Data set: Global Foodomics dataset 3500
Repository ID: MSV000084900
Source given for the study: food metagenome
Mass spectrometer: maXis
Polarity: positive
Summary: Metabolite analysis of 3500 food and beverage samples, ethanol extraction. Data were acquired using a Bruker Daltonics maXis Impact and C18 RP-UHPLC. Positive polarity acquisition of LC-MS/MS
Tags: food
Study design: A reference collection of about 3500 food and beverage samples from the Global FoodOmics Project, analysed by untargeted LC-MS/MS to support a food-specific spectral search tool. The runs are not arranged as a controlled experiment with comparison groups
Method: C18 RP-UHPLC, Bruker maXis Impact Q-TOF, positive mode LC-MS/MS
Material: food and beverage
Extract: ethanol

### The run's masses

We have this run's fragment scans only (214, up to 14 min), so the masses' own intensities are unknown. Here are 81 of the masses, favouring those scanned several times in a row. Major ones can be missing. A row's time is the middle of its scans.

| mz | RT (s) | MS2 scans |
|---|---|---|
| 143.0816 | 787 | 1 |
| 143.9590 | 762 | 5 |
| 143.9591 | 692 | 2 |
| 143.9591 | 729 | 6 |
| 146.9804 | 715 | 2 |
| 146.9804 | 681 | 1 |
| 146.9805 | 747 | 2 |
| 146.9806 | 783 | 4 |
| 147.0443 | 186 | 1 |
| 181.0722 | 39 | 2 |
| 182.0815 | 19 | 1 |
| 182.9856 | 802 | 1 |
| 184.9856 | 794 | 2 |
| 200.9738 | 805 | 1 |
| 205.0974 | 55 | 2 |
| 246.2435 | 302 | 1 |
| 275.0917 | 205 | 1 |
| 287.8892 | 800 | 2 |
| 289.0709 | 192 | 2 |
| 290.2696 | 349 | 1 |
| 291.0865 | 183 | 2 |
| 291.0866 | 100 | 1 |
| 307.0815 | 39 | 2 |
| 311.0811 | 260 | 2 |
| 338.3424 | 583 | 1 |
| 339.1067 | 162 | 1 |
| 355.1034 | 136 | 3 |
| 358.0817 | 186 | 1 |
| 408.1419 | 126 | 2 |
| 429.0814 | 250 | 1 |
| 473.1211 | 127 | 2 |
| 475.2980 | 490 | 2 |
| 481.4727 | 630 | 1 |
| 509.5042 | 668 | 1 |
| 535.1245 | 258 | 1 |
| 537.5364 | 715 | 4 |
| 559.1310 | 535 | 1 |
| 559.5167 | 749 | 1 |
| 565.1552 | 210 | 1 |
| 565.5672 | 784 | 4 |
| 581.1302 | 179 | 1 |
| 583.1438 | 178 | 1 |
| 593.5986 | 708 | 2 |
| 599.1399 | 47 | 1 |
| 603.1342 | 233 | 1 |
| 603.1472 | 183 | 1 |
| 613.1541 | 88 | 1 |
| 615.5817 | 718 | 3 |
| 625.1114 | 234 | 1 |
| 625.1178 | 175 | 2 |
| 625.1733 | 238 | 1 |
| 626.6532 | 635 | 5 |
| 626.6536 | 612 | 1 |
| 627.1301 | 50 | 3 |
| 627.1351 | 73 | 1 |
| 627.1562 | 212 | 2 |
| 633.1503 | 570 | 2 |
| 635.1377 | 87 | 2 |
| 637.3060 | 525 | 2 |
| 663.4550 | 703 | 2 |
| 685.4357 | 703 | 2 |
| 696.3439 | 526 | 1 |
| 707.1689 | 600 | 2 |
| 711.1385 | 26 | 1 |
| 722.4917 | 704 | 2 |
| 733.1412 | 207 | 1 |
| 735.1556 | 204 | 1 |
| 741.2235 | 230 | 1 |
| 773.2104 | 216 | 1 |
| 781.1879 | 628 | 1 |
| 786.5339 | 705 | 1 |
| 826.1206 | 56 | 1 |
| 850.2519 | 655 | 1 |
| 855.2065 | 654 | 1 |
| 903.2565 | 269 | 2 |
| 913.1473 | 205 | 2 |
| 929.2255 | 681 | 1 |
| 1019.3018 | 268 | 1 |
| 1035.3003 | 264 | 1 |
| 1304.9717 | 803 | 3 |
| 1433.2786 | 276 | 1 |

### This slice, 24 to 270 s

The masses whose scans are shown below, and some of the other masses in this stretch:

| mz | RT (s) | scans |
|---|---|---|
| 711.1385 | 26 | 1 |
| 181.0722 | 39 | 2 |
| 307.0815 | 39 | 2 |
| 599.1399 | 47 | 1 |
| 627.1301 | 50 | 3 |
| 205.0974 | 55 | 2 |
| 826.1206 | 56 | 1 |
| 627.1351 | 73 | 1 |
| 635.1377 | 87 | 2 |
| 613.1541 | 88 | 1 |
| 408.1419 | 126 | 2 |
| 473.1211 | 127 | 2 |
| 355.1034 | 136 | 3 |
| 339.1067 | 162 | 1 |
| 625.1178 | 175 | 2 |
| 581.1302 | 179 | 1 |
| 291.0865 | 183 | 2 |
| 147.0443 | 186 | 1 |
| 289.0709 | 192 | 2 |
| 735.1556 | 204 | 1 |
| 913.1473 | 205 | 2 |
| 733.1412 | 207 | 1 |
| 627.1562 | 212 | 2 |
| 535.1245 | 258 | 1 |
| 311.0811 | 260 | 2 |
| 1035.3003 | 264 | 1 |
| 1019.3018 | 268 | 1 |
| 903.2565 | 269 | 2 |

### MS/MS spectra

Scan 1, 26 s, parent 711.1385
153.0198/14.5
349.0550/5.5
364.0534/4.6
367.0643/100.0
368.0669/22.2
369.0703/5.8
Composition C28H32NaO20+; not identified further. Confidence 0.96.
Fragment ions: 367.0643 = C14H16NaO10+

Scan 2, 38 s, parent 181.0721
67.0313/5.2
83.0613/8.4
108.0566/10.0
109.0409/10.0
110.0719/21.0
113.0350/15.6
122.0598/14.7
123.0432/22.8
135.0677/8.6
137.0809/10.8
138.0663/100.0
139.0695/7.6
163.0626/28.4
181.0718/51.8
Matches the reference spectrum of Theobromine. Formula C7H8N4O2, ion [M+H]+, structure Cn1cnc2c1c(=O)[nH]c(=O)n2C. (Imidazopyrimidines).
Fragment ions: 181.0718 = C7H9N4O2+ (precursor); 163.0626 = C7H7N4O+; 138.0663 = C6H8N3O+; 135.0677 = C6H7N4+; 123.0432 = C5H5N3O+•; 113.0350 = C4H5N2O2+; 110.0719 = C5H8N3+; 109.0409 = C5H5N2O+; 108.0566 = C5H6N3+; 83.0613 = C4H7N2+

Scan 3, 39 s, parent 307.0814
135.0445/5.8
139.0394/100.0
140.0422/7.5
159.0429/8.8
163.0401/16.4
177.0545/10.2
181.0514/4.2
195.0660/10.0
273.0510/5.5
Neutral formula C15H14O7 ([M+H]+); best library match Epigallocatechin, SMILES C1c2c(O)cc(O)cc2OC(c2cc(O)c(O)c(O)c2)C1O.
Fragment ions: 195.0660 = C10H11O4+; 177.0545 = C10H9O3+; 163.0401 = C9H7O3+; 139.0394 = C7H7O3+; 135.0445 = C8H7O2+

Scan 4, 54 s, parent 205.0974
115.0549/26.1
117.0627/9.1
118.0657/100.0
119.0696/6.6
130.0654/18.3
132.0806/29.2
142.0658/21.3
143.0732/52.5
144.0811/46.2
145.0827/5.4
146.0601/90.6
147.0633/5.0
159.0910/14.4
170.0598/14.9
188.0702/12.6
Putatively Tryptophan (C11H12N2O2, [M+H]+): NC(Cc1c[nH]c2ccccc12)C(=O)O.
Fragment ions: 188.0702 = C11H10NO2+; 170.0598 = C11H8NO+; 146.0601 = C9H8NO+; 144.0811 = C10H10N+; 143.0732 = C10H9N+•; 142.0658 = C10H8N+; 132.0806 = C9H10N+ from *Cc1c[nH]c2ccccc12; 130.0654 = C9H8N+ indolylmethyl (quinolinium); 118.0657 = C8H8N+ from *c1c[nH]c2ccccc12; 115.0549 = C9H7+

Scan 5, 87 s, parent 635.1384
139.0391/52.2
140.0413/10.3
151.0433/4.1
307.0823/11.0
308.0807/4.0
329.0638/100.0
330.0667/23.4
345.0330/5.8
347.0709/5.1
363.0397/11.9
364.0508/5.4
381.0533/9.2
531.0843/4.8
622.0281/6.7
Composition C30H28NaO14+; not identified further. Confidence 1.00. Likely class: Flavonoids.
Fragment ions: 329.0638 = C15H14NaO7+; 307.0823 = C15H15O7+; 139.0391 = C7H7O3+

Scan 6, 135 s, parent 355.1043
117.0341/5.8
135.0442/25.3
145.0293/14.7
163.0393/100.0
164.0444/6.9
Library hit: Chlorogenic Acid; C16H18O9; [M+H]+; O=C(C=Cc1ccc(O)c(O)c1)OC1CC(O)(C(=O)O)CC(O)C1O. The spectrum does not separate it from Cryptochlorogenic acid (O=C(C=Cc1ccc(O)c(O)c1)OC1C(O)CC(O)(C(=O)O)CC1O).
Fragment ions: 163.0393 = C9H7O3+; 145.0293 = C9H5O2+; 135.0442 = C8H7O2+; 117.0341 = C8H5O+

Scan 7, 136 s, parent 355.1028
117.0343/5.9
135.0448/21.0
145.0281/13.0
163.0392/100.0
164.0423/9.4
[M+H]+ of Chlorogenic Acid (C16H18O9); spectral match. c1(O)ccc(C=CC(=O)OC2CC(O)(C(=O)O)CC(O)C2O)cc1O Ambiguous: Cryptochlorogenic acid (O=C(C=Cc1ccc(O)c(O)c1)OC1C(O)CC(O)(C(=O)O)CC1O) fits too.
Fragment ions: 163.0392 = C9H7O3+; 145.0281 = C9H5O2+; 135.0448 = C8H7O2+; 117.0343 = C8H5O+

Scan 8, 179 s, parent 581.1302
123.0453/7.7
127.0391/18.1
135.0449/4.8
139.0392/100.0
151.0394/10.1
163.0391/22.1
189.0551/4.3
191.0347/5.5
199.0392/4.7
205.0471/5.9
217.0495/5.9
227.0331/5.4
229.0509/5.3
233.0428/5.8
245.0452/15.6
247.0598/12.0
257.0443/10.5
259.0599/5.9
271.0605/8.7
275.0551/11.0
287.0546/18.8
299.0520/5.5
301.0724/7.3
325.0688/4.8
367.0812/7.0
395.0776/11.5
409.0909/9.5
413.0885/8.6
Likely formula C29H24O13 ([M+H]+, ion C29H25O13+). Confidence 0.97.
Fragment ions: 413.0885 = C21H17O9+; 395.0776 = C21H15O8+; 367.0812 = C20H15O7+; 301.0724 = C16H13O6+; 275.0551 = C14H11O6+; 271.0605 = C15H11O5+; 259.0599 = C14H11O5+; 257.0443 = C14H9O5+; 247.0598 = C13H11O5+; 245.0452 = C13H9O5+; 229.0509 = C13H9O4+; 217.0495 = C12H9O4+; 199.0392 = C12H7O3+; 191.0347 = C10H7O4+; 189.0551 = C11H9O3+; 163.0391 = C9H7O3+; 151.0394 = C8H7O3+; 139.0392 = C7H7O3+; 135.0449 = C8H7O2+; 127.0391 = C6H7O3+; 123.0453 = C7H7O2+
Ranked candidates for C29H24O13 [M+H]+: O=C1C(O)=CC2(C3Oc4cc(O)cc(O)c4CC3O)Oc3c(O)c(O)cc(C4Oc5cc(O)cc(O)c5CC4O)c3C12: 0.15; O=c1cc(C2Oc3cc(O)cc(O)c3CC2O)cc2c(C3Oc4cc(O)cc(O)c4CC3O)c(O)c(O)c(O)c2c1O: 0.11; O=c1c(O)c(O)c(C2Oc3cc(O)cc(O)c3CC2O)cc2c(C3Oc4cc(O)cc(O)c4CC3O)cc(O)c(O)c12: 0.06; O=C1C(C2Oc3cc(O)cc(O)c3CC2O)=CC2c3c(C4Oc5cc(O)cc(O)c5CC4O)cc(O)c(O)c3OC12O: 0.04; none of these: 0.64

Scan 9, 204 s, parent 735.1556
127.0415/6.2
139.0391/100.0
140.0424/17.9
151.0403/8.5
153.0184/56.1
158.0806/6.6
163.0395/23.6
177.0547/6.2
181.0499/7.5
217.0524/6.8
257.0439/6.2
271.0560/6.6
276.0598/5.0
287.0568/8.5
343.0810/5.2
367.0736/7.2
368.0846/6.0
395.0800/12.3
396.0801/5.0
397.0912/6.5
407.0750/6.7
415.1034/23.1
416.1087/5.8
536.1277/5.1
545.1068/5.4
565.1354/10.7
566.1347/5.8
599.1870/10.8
Likely formula C36H30O17 ([M+H]+, ion C36H31O17+). Confidence 0.92.
Fragment ions: 565.1354 = C29H25O12+; 415.1034 = C21H19O9+; 343.0810 = C18H15O7+; 181.0499 = C9H9O4+; 177.0547 = C10H9O3+; 163.0395 = C9H7O3+; 153.0184 = C7H5O4+; 139.0391 = C7H7O3+

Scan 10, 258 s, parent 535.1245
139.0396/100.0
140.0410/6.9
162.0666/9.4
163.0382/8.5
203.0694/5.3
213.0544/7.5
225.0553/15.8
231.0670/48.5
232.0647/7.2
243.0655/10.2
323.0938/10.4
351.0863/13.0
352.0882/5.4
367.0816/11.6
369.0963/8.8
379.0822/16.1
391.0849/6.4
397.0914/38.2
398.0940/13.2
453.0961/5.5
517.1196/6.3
Likely formula C28H22O11 ([M+H]+, ion C28H23O11+). Confidence 0.92. Likely class: Flavonoids.
Fragment ions: 397.0914 = C21H17O8+; 379.0822 = C21H15O7+; 367.0816 = C20H15O7+; 351.0863 = C20H15O6+; 243.0655 = C14H11O4+; 225.0553 = C14H9O3+; 213.0544 = C13H9O3+; 139.0396 = C7H7O3+
Ranked candidates for C28H22O11 [M+H]+: Theanaphthoquinone, O=C1C=C(C2Oc3cc(O)cc(O)c3CC2O)c2cc(C3Oc4cc(O)cc(O)c4CC3O)cc(O)c2C1=O: 0.48; none of these: 0.52

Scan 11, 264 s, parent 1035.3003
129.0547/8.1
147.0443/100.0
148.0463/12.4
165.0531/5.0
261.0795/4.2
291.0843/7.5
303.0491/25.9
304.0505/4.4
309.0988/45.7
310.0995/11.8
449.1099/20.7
Composition C47H55O26+; not identified further. Confidence 0.98. Likely class: Flavonoids.
Fragment ions: 449.1099 = C21H21O11+; 147.0443 = C9H7O2+; 129.0547 = C6H9O3+

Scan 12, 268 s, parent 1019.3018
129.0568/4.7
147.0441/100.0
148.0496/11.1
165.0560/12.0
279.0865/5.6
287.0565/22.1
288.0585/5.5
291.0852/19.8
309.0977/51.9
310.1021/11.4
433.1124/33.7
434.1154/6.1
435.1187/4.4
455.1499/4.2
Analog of camellikaempferoside A (CC1OC(OCC2OC(Oc3c(-c4ccc(O)cc4)oc4cc(O)cc(O)c4c3=O)C(OC(=O)C=Cc3ccc(O)cc3)C(OC3OCC(O)C(O)C3O)C2O)C(O)C(O)C1O); mass difference +146.0579, +C6H10O4. So [M+H]+ of C47H54O25. Treat the relationship as a lead only.
Fragment ions: 455.1499 = C28H23O6+; 433.1124 = C21H21O10+; 309.0977 = C15H17O7+; 287.0565 = C15H11O6+; 279.0865 = C14H15O6+; 147.0441 = C9H7O2+

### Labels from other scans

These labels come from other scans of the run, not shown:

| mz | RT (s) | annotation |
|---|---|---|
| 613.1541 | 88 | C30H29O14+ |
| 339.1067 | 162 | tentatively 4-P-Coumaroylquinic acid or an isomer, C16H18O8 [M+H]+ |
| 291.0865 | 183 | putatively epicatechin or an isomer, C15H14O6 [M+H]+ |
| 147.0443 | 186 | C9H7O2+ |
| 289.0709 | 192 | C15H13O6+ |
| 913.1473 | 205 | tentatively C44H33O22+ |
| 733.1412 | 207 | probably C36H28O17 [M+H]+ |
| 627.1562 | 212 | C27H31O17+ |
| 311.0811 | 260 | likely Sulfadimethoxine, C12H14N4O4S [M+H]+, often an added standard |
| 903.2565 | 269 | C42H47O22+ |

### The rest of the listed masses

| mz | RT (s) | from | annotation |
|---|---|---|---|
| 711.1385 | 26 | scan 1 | C28H32NaO20+ |
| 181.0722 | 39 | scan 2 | putatively Theobromine, C7H8N4O2 [M+H]+ |
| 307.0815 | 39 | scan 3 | putatively Epigallocatechin, C15H14O7 [M+H]+ |
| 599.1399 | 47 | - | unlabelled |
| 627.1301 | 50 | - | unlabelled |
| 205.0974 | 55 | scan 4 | putatively Tryptophan, C11H12N2O2 [M+H]+ |
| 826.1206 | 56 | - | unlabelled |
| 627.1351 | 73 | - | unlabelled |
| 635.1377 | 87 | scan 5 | C30H28NaO14+ |
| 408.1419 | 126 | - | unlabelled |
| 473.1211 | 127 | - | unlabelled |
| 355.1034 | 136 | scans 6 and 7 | putatively Chlorogenic Acid or an isomer, C16H18O9 [M+H]+ |
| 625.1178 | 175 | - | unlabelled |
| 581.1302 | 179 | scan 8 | probably C29H24O13 [M+H]+ |
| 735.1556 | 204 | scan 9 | probably C36H30O17 [M+H]+ |
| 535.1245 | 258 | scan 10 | probably C28H22O11 [M+H]+ |
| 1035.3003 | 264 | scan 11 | C47H55O26+ |
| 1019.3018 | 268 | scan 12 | probably C47H54O25 [M+H]+ |